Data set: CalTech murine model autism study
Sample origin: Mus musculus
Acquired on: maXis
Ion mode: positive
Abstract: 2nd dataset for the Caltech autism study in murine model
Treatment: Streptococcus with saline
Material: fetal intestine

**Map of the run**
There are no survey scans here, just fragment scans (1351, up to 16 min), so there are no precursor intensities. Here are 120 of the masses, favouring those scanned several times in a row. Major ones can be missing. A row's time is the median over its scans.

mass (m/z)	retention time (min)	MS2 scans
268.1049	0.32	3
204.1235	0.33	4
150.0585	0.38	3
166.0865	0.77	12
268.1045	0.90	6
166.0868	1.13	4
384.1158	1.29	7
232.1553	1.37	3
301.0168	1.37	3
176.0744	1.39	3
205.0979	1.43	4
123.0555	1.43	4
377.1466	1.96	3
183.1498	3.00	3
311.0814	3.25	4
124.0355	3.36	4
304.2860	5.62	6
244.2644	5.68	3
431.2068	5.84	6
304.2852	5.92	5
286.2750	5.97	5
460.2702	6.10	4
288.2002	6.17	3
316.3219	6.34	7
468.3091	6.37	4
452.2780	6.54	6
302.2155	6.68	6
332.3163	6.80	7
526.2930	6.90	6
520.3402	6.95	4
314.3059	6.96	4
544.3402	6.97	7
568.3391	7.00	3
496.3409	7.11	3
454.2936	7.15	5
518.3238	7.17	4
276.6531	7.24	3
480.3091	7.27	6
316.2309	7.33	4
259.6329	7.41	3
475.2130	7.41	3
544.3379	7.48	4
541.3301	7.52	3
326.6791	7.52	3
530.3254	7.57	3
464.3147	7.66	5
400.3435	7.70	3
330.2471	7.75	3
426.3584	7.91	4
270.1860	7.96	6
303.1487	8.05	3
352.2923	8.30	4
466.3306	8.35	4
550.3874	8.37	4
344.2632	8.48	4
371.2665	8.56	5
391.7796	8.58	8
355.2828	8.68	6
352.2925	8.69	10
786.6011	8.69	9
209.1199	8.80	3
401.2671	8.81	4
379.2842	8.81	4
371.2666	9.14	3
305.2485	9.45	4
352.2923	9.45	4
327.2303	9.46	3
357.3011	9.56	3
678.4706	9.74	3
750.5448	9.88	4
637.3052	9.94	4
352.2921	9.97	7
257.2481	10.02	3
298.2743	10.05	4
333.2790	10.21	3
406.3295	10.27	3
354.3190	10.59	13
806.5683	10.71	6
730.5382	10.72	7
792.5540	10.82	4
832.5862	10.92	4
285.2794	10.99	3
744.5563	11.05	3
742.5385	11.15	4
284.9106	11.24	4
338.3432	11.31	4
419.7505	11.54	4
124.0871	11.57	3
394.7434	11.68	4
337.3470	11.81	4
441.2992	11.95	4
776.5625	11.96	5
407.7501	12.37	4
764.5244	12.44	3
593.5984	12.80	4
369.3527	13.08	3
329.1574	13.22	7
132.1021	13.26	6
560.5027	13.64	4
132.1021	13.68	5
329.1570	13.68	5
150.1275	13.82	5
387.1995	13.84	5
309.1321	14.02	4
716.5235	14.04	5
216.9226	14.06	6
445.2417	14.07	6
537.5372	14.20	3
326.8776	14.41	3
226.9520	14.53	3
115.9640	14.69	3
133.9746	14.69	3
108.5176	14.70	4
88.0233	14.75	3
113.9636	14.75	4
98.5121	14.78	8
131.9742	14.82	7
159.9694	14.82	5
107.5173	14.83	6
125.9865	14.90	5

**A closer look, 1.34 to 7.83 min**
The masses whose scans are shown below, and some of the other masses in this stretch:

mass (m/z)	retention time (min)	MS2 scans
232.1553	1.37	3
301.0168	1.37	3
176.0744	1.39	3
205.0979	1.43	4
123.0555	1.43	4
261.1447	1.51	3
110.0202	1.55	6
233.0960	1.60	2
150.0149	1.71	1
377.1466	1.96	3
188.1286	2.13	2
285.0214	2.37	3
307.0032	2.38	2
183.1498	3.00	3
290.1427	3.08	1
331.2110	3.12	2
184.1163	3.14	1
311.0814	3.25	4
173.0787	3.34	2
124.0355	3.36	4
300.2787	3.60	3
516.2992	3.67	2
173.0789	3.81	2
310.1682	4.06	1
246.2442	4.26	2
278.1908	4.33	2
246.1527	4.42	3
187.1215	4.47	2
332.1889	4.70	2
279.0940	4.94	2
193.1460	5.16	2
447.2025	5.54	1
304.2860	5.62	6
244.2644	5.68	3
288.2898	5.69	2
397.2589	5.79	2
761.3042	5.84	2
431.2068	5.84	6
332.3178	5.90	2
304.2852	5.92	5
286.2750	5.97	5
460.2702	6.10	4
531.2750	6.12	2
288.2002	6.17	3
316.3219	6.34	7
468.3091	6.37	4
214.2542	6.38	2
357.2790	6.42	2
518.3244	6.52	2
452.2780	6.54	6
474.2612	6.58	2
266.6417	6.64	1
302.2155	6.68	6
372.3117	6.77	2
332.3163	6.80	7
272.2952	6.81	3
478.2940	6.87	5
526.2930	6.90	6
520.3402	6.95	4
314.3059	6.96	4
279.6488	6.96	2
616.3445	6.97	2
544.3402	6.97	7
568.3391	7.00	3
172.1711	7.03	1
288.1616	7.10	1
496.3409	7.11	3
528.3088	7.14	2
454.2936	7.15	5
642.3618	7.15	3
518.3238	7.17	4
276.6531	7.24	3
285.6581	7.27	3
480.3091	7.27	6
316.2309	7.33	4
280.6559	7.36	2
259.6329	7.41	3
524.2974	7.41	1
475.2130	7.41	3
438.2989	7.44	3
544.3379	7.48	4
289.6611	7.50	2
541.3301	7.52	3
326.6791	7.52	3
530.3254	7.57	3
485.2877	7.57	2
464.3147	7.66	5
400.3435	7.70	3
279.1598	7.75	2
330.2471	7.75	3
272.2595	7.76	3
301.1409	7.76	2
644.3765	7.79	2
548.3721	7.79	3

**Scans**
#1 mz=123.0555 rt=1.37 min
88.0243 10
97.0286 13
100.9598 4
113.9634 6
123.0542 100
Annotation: Tentative composition C6H7N2O+.

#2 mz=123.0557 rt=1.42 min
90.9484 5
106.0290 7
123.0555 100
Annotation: Tentative composition C6H7N2O+. This scan alone may not settle the call. Estimated probability 0.73.
Peaks: 106.0290 C6H4NO+ (NH3 lost) | 123.0555 C6H7N2O+ precursor
Ranked candidates for C6H6N2O [M+H]+: 22% Nicotinamide, NC(=O)c1cccnc1 | 4% 2,4-dihydro-1H-pyrrolo[3,2-b]pyrrol-3-one, O=C1CNc2cc[nH]c21 | 74% something else

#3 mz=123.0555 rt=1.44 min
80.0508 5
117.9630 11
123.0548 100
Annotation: Ion formula C6H7N2O+; adduct and structure open. This scan alone may not settle the call.

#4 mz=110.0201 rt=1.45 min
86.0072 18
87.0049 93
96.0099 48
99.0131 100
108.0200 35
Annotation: Reads as inorganic or metal-containing ion. This scan alone may not settle the call. Estimated probability 0.90.

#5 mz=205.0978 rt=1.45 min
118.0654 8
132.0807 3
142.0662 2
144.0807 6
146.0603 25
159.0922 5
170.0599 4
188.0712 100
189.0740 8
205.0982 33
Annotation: [M+H]+ of C11H12N2O2, probably Tryptophan, NC(Cc1c[nH]c2ccccc12)C(=O)O. Estimated probability 0.84. Class: Indoles and derivatives.
Peaks: 118.0654 C8H8N+ (piece *c1c[nH]c2ccccc12) | 144.0807 C10H10N+ (CH3NO2 lost) | 146.0603 C9H8NO+ (C2H5NO lost) | 159.0922 C10H11N2+ tryptophan immonium | 188.0712 C11H10NO2+ (NH3 lost) | 205.0982 C11H13N2O2+ precursor
Ranked candidates for C11H12N2O2 [M+H]+: 84% Tryptophan, NC(Cc1c[nH]c2ccccc12)C(=O)O | 16% something else

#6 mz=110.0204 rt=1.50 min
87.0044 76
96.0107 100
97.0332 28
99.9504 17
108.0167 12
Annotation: Reads as inorganic or metal-containing ion. This scan alone may not settle the call. Estimated probability 0.90.

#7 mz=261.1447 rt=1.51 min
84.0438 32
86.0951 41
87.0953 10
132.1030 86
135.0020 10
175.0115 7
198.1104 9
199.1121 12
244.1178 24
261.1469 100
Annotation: Losses from the precursor: NH3 to 244.1178. By mass alone: 84.0438 C4H6NO+. Commonly read as 84.0438 (glutamate or glutamine fragment), though other structures fit. No formula scored well. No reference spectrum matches.

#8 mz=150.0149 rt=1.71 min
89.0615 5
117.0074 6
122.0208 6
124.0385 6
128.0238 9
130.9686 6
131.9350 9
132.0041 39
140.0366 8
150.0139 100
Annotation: Losses from the precursor: H2O to 132.0041. No formula scored well. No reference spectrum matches.

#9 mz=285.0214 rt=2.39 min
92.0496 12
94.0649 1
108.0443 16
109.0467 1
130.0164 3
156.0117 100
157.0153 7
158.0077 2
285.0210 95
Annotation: Best structure, with high confidence: Sulfachloropyridazine, Nc1ccc(S(=O)(=O)Nc2ccc(Cl)nn2)cc1 (C10H9ClN4O2S, [M+H]+). Estimated probability 0.91. Class: Benzene and substituted derivatives.
Peaks: 92.0496 C6H6N+ (piece *c1ccc(N)cc1) | 108.0443 C6H6NO+ (C4H4ClN3OS lost) | 156.0117 C6H6NO2S+ (piece *S(=O)(=O)c1ccc(N)cc1) | 285.0210 C10H10ClN4O2S+ precursor
Ranked candidates for C10H9ClN4O2S [M+H]+: 91% Sulfachloropyridazine, Nc1ccc(S(=O)(=O)Nc2ccc(Cl)nn2)cc1 | 4% Sulfaclozine, Nc1ccc(S(=O)(=O)Nc2cncc(Cl)n2)cc1 | 5% something else

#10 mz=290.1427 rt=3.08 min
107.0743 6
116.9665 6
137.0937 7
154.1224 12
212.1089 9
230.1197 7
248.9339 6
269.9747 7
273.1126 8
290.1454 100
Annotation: Losses from the precursor: C2H4O2 to 230.1197. By mass alone: 154.1224 C9H16NO+. No formula scored well. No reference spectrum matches.

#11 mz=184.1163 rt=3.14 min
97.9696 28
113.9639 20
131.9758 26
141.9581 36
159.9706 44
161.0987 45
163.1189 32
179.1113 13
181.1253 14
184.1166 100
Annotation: No formula scored well. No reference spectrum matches.

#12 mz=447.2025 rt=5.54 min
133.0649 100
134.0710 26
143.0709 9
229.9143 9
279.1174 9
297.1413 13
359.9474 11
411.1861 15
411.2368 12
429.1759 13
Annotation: Tentative composition C24H31O8+. This spectrum alone may not be enough to confirm it. Estimated probability 0.60.
Peaks: 133.0649 C9H9O+ | 143.0709 C7H11O3+

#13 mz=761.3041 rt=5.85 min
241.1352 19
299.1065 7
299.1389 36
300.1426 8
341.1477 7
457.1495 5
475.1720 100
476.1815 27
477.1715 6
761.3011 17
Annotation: Likely formula C39H44N4O12 ([M+H]+, ion C39H45N4O12+). Estimated probability 0.84. Class: Tetrapyrroles and derivatives.
Peaks: 299.1065 C21H15O2+ | 299.1389 C17H19N2O3+ | 341.1477 C19H21N2O4+ | 475.1720 C26H25N3O6+• | 476.1815 C26H26N3O6+ | 477.1715 C19H29N2O12+ | 761.3011 C39H45N4O12+ precursor
Ranked candidates for C39H44N4O12 [M+H]+: 22% Bilirubin glucuronide, C=CC1=C(C)C(=Cc2[nH]c(Cc3[nH]c(C=C4NC(=O)C(C)=C4C=C)c(C)c3CCC(=O)O)c(CCC(=O)OC3OC(C(=O)O)C(O)C(O)C3O)c2C)NC1=O | 13% mono(glucosyluronic acid)bilirubin, C=CC1=C(C)C(=Cc2[nH]c(Cc3[nH]c(C=C4NC(=O)C(C)=C4C=C)c(C)c3CCC(=O)OC3OC(C(=O)O)C(O)C(O)C3O)c(CCC(=O)O)c2C)NC1=O | 12% C=CC1=C(C)C(=Cc2[nH]c(Cc3[nH]c(C=C4NC(=O)C(C)=C4C=C)c(C)c3CCC(=O)O)c(CCC(=O)OC3C(O)OC(C(=O)O)C(O)C3O)c2C)NC1=O | 4% C=CC1=C(C)C(=Cc2[nH]c(Cc3[nH]c(C=C4NC(=O)C(C)=C4C=C)c(C)c3CCC(=O)OC3C(O)C(O)OC(C(=O)O)C3O)c(CCC(=O)O)c2C)NC1=O | 3% C=CC1=C(C)C(=Cc2[nH]c(Cc3[nH]c(C=C4NC(=O)C(C)=C4C=C)c(C)c3CCC(=O)O)c(CCC(=O)OC3C(O)C(O)OC(C(=O)O)C3O)c2C)NC1=O | 46% something else

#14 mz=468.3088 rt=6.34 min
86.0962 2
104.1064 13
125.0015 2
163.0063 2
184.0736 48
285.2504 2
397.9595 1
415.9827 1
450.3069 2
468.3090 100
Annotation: [M+H]+ of LPC 14:0, C22H46NO7P (rule-based lipid annotation).
Peaks: 104.1064 C5H14NO+ | 184.0736 C5H15NO4P+ | 468.3090 C22H47NO7P+ precursor

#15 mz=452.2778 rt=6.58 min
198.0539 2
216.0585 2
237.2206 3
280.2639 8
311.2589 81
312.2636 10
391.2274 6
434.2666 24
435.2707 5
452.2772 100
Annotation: lysophosphatidylethanolamine; LPE 16:1; C21H42NO7P; [M+H]+. The chain is known only by its carbons and double bonds.
Peaks: 280.2639 C18H34NO+ (C3H9O6P lost) | 434.2666 C21H41NO6P+ (H2O lost) | 452.2772 C21H43NO7P+ precursor

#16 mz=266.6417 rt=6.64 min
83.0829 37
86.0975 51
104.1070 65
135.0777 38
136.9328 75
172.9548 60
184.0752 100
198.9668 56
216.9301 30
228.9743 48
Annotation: No formula scored well. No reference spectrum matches.

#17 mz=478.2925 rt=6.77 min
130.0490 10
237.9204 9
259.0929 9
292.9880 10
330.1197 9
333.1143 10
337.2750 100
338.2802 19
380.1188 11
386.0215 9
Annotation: Tentative composition C23H45NO7P+.

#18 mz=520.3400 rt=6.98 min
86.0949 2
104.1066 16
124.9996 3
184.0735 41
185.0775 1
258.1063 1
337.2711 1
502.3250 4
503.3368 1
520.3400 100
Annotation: lysophosphatidylcholine; LPC 18:2; C26H50NO7P; [M+H]+. Double-bond position and branching are not determined.
Peaks: 104.1066 C5H14NO+ | 124.9996 C2H6O4P+ | 184.0735 C5H15NO4P+ | 520.3400 C26H51NO7P+ precursor

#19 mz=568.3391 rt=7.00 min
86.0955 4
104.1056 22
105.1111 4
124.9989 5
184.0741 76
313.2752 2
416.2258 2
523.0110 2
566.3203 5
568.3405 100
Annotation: Fragments are those of a lysophosphatidylcholine. Mass fits LPC 22:6, C30H50NO7P, as [M+H]+. Double-bond position and branching are not determined.
Peaks: 86.0955 C5H12N+ | 124.9989 C2H6O4P+ | 568.3405 C30H51NO7P+ precursor

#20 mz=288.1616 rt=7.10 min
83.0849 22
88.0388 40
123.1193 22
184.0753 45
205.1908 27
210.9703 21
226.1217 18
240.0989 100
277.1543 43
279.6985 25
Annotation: By mass alone: 88.0388 C3H6NO2+, 83.0849 C6H11+. No formula scored well. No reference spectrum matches.

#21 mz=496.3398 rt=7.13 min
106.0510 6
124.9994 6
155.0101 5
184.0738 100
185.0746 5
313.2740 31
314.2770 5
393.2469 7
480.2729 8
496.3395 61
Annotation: [M+H]+ of LPC 16:0, C24H50NO7P (rule-based lipid annotation).
Peaks: 124.9994 C2H6O4P+ | 155.0101 C3H8O5P+ | 184.0738 C5H15NO4P+ | 313.2740 C19H37O3+ (C5H14NO4P lost) | 496.3395 C24H51NO7P+ precursor

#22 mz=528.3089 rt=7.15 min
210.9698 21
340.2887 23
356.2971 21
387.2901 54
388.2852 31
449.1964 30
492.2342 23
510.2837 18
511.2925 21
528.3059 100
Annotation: Level 3: LPE 22:5 | C27H46NO7P | [M+H]+. Double-bond position and branching are not determined.

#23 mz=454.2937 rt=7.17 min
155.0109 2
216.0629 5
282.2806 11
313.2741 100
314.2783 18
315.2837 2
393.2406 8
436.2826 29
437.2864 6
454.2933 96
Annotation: [M+H]+ of LPE 16:0, C21H44NO7P (rule-based lipid annotation). Branching and the place of the chain on the backbone are not determined.
Peaks: 216.0629 C5H15NO6P+ | 313.2741 C19H37O3+ (C2H8NO4P lost) | 393.2406 C19H38O6P+ (C2H7NO lost) | 436.2826 C21H43NO6P+ (H2O lost) | 454.2933 C21H45NO7P+ precursor

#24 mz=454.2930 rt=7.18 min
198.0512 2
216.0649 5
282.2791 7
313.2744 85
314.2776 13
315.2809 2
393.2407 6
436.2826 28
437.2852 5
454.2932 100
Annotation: [M+H]+ of LPE 16:0, C21H44NO7P (rule-based lipid annotation). Branching and the place of the chain on the backbone are not determined.
Peaks: 282.2791 C18H36NO+ (C3H9O6P lost) | 436.2826 C21H43NO6P+ (H2O lost) | 454.2932 C21H45NO7P+ precursor

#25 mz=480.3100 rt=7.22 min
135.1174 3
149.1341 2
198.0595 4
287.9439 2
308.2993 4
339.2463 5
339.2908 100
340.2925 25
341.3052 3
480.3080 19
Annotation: Lipid: LPE 18:1 (C23H46NO7P, [M+H]+). The chain is known only by its carbons and double bonds.

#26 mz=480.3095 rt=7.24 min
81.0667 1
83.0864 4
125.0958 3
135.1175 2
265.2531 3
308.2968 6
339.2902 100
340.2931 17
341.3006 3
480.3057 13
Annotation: Fragments are those of a lysophosphatidylethanolamine. Mass fits LPE 18:1, C23H46NO7P, as [M+H]+. The chain is known only by its carbons and double bonds.

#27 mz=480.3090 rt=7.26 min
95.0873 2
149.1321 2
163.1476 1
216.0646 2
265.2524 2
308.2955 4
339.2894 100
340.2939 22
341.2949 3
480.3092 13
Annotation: [M+H]+ of LPE 18:1, C23H46NO7P (rule-based lipid annotation). The chain is known only by its carbons and double bonds.
Peaks: 339.2894 C21H39O3+ (C2H8NO4P lost) | 480.3092 C23H47NO7P+ precursor

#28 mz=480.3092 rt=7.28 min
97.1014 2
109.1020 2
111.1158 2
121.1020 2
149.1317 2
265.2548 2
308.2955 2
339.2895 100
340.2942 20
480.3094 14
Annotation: Level 3: LPE 18:1 | C23H46NO7P | [M+H]+.
Peaks: 339.2895 C21H39O3+ (C2H8NO4P lost) | 480.3094 C23H47NO7P+ precursor

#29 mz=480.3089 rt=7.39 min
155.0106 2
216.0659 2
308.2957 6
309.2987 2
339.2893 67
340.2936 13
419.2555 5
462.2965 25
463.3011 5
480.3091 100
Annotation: Fragments are those of a lysophosphatidylethanolamine. Mass fits LPE 18:1, C23H46NO7P, as [M+H]+. Double-bond position and branching are not determined.
Peaks: 339.2893 C21H39O3+ (C2H8NO4P lost) | 419.2555 C21H40O6P+ (C2H7NO lost) | 462.2965 C23H45NO6P+ (H2O lost) | 480.3091 C23H47NO7P+ precursor

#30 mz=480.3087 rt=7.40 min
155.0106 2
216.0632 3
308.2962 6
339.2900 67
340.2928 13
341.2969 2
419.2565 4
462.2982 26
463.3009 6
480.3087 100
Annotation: LPE 18:1, C23H46NO7P, [M+H]+; lysophosphatidylethanolamine by its class-specific fragments. Double-bond position and branching are not determined.
Peaks: 216.0632 C5H15NO6P+ | 462.2982 C23H45NO6P+ (H2O lost) | 480.3087 C23H47NO7P+ precursor

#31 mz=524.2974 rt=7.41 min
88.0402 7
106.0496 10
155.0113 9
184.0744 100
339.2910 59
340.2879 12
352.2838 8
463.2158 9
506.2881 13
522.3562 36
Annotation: Likely formula C24H46NO9P ([M+H]+, ion C24H47NO9P+). Estimated probability 0.97. Class: Glycerophospholipids.
Peaks: 106.0496 C3H8NO3+ | 352.2838 C21H38NO3+ (C3H9O6P lost) | 506.2881 C24H45NO8P+ (H2O lost)

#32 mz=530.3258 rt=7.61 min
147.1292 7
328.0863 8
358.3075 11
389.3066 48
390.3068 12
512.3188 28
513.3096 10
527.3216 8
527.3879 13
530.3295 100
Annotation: LPE 22:4, C27H48NO7P, [M+H]+; lysophosphatidylethanolamine by its class-specific fragments. Double-bond position and branching are not determined.

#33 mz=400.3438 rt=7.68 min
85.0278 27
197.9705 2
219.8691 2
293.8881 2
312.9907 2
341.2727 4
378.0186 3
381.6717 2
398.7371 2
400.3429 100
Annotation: Ion formula C23H46NO4+; adduct and structure open. Estimated probability 0.95. Class: Fatty Acyls. This scan alone may not settle the call.
Peaks: 85.0278 C4H5O2+ | 400.3429 C23H46NO4+ precursor

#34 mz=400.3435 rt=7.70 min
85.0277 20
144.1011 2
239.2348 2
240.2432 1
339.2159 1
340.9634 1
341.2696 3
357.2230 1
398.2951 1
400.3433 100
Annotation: acylcarnitine; CAR 16:0; C23H45NO4; [M+H]+. Branching and the place of the chain on the backbone are not determined.
Peaks: 85.0277 C4H5O2+ | 144.1011 C7H14NO2+ | 400.3433 C23H46NO4+ precursor

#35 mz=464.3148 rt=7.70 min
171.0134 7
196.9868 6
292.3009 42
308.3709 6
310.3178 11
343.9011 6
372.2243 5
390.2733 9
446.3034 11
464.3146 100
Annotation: Ion formula C23H47NO6P+; adduct and structure open. This scan alone may not settle the call.

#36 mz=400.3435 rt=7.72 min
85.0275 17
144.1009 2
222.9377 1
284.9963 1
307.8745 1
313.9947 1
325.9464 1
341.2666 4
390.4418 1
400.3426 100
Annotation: Fragments are those of a acylcarnitine. Mass fits CAR 16:0, C23H45NO4, as [M+H]+. The spectrum gives chain length, not branching or attachment site.
Peaks: 85.0275 C4H5O2+ | 144.1009 C7H14NO2+ | 400.3426 C23H46NO4+ precursor

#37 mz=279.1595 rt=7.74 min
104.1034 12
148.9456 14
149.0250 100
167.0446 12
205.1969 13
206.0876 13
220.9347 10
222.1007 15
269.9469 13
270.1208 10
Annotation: Ion formula C16H23O4+; adduct and structure open. This scan alone may not settle the call. Some main peaks are unassigned, so the spectrum may be mixed.

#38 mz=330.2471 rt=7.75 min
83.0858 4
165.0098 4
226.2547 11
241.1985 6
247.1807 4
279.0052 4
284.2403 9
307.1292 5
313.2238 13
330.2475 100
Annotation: Losses from the precursor: CH2O2 to 284.2403. By mass alone: 83.0858 C6H11+. No formula scored well. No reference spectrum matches.

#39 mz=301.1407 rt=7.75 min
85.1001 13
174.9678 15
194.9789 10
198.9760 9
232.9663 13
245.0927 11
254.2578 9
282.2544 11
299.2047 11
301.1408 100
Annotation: Tentative composition C16H22NaO4+. This scan alone may not settle the call.

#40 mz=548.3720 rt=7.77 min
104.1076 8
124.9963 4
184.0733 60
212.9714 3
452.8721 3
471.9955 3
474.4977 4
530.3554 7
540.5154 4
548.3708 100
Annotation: Fragments are those of a lysophosphatidylcholine. Mass fits LPC 20:2, C28H54NO7P, as [M+H]+. The chain is known only by its carbons and double bonds.
Peaks: 104.1076 C5H14NO+ | 184.0733 C5H15NO4P+ | 548.3708 C28H55NO7P+ precursor

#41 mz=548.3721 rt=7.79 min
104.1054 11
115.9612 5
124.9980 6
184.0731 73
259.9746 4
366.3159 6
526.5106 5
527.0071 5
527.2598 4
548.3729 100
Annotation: lysophosphatidylcholine; LPC 20:2; C28H54NO7P; [M+H]+.
Peaks: 184.0731 C5H15NO4P+ | 366.3159 C26H40N+ | 548.3729 C28H55NO7P+ precursor

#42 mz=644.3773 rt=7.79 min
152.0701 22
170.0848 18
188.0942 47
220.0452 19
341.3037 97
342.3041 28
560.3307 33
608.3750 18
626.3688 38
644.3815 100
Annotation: By mass alone: 152.0701 C8H10NO2+. No formula scored well. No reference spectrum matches.

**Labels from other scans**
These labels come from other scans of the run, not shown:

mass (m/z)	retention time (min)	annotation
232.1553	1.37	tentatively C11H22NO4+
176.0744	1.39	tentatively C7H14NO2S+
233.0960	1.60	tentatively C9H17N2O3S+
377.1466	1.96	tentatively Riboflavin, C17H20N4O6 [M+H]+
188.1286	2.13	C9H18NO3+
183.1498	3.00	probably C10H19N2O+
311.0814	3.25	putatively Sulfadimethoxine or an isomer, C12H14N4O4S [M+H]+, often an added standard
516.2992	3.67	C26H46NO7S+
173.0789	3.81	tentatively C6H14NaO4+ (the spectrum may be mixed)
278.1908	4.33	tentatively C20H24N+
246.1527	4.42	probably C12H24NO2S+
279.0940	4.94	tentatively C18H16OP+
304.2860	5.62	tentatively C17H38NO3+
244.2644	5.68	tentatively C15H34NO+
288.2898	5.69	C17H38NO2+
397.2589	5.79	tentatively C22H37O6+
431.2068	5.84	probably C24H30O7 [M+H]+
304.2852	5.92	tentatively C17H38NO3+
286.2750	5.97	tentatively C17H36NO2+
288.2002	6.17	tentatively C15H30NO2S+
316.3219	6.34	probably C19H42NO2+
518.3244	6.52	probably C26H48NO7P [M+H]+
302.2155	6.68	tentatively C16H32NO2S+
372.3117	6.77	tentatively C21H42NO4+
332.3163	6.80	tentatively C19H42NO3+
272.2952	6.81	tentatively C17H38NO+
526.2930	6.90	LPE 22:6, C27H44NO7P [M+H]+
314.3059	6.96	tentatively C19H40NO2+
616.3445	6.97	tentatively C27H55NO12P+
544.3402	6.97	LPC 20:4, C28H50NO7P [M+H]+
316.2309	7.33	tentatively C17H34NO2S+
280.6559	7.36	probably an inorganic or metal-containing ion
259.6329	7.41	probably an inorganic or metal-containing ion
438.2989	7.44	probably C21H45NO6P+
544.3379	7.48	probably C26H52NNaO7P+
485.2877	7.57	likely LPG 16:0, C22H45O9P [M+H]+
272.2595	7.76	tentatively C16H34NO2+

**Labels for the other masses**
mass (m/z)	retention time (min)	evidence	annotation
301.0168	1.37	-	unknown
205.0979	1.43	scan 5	likely Tryptophan, C11H12N2O2 [M+H]+
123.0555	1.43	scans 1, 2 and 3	tentatively C6H7N2O+
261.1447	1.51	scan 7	unknown
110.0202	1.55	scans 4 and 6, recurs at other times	probably an inorganic or metal-containing ion (perhaps background, or a peak's tail)
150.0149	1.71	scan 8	unknown
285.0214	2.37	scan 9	Sulfachloropyridazine, C10H9ClN4O2S [M+H]+, often an added standard
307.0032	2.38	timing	probably [M+Na]+ of the molecule that gives 285.0214 (Sulfachloropyridazine), often an added standard
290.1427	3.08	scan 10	unknown
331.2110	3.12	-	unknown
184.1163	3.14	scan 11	unknown
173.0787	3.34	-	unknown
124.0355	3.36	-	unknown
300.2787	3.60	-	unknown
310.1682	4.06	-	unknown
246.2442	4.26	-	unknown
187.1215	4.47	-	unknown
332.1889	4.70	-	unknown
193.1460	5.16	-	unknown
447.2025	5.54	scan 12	tentatively C24H31O8+
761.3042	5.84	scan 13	probably C39H44N4O12 [M+H]+
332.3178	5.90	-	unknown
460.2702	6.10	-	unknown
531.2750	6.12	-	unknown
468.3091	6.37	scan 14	LPC 14:0, C22H46NO7P [M+H]+
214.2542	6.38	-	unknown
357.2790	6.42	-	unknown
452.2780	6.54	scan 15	LPE 16:1, C21H42NO7P [M+H]+
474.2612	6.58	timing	probably [M+Na]+ of the molecule that gives 452.2780 (LPE 16:1)
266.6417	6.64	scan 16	unknown
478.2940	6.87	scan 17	tentatively C23H45NO7P+
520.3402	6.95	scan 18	LPC 18:2, C26H50NO7P [M+H]+
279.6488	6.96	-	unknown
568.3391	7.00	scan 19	LPC 22:6, C30H50NO7P [M+H]+
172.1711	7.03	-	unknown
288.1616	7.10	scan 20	unknown
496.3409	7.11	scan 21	LPC 16:0, C24H50NO7P [M+H]+
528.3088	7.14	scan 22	LPE 22:5, C27H46NO7P [M+H]+
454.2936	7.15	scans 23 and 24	LPE 16:0, C21H44NO7P [M+H]+
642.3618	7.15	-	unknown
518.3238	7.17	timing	probably [M+Na]+ of the molecule that gives 496.3409 (LPC 16:0)
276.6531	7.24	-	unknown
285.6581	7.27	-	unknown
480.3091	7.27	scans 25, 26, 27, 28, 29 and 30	LPE 18:1, C23H46NO7P [M+H]+
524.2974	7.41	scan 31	probably C24H46NO9P [M+H]+
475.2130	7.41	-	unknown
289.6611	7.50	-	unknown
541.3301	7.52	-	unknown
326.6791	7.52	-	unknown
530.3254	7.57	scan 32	LPE 22:4, C27H48NO7P [M+H]+
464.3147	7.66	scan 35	probably C23H47NO6P+
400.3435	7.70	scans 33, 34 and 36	CAR 16:0, C23H45NO4 [M+H]+
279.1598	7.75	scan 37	probably C16H23O4+ (the spectrum may be mixed)
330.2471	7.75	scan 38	unknown
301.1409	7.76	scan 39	tentatively C16H22NaO4+
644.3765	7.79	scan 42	unknown
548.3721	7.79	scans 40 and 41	LPC 20:2, C28H54NO7P [M+H]+

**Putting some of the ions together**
- At 2.37 min, 2 masses probably come from one molecule, Sulfachloropyridazine (C10H9ClN4O2S), often an added standard: 285.0214 [M+H]+ and 307.0032 [M+Na]+.
- At 6.54 min, 2 masses probably come from one molecule, LPE 16:1 (C21H42NO7P): 452.2780 [M+H]+ and 474.2612 [M+Na]+.
- At 7.11 min, 2 masses probably come from one molecule, LPC 16:0 (C24H50NO7P): 496.3409 [M+H]+ and 518.3238 [M+Na]+.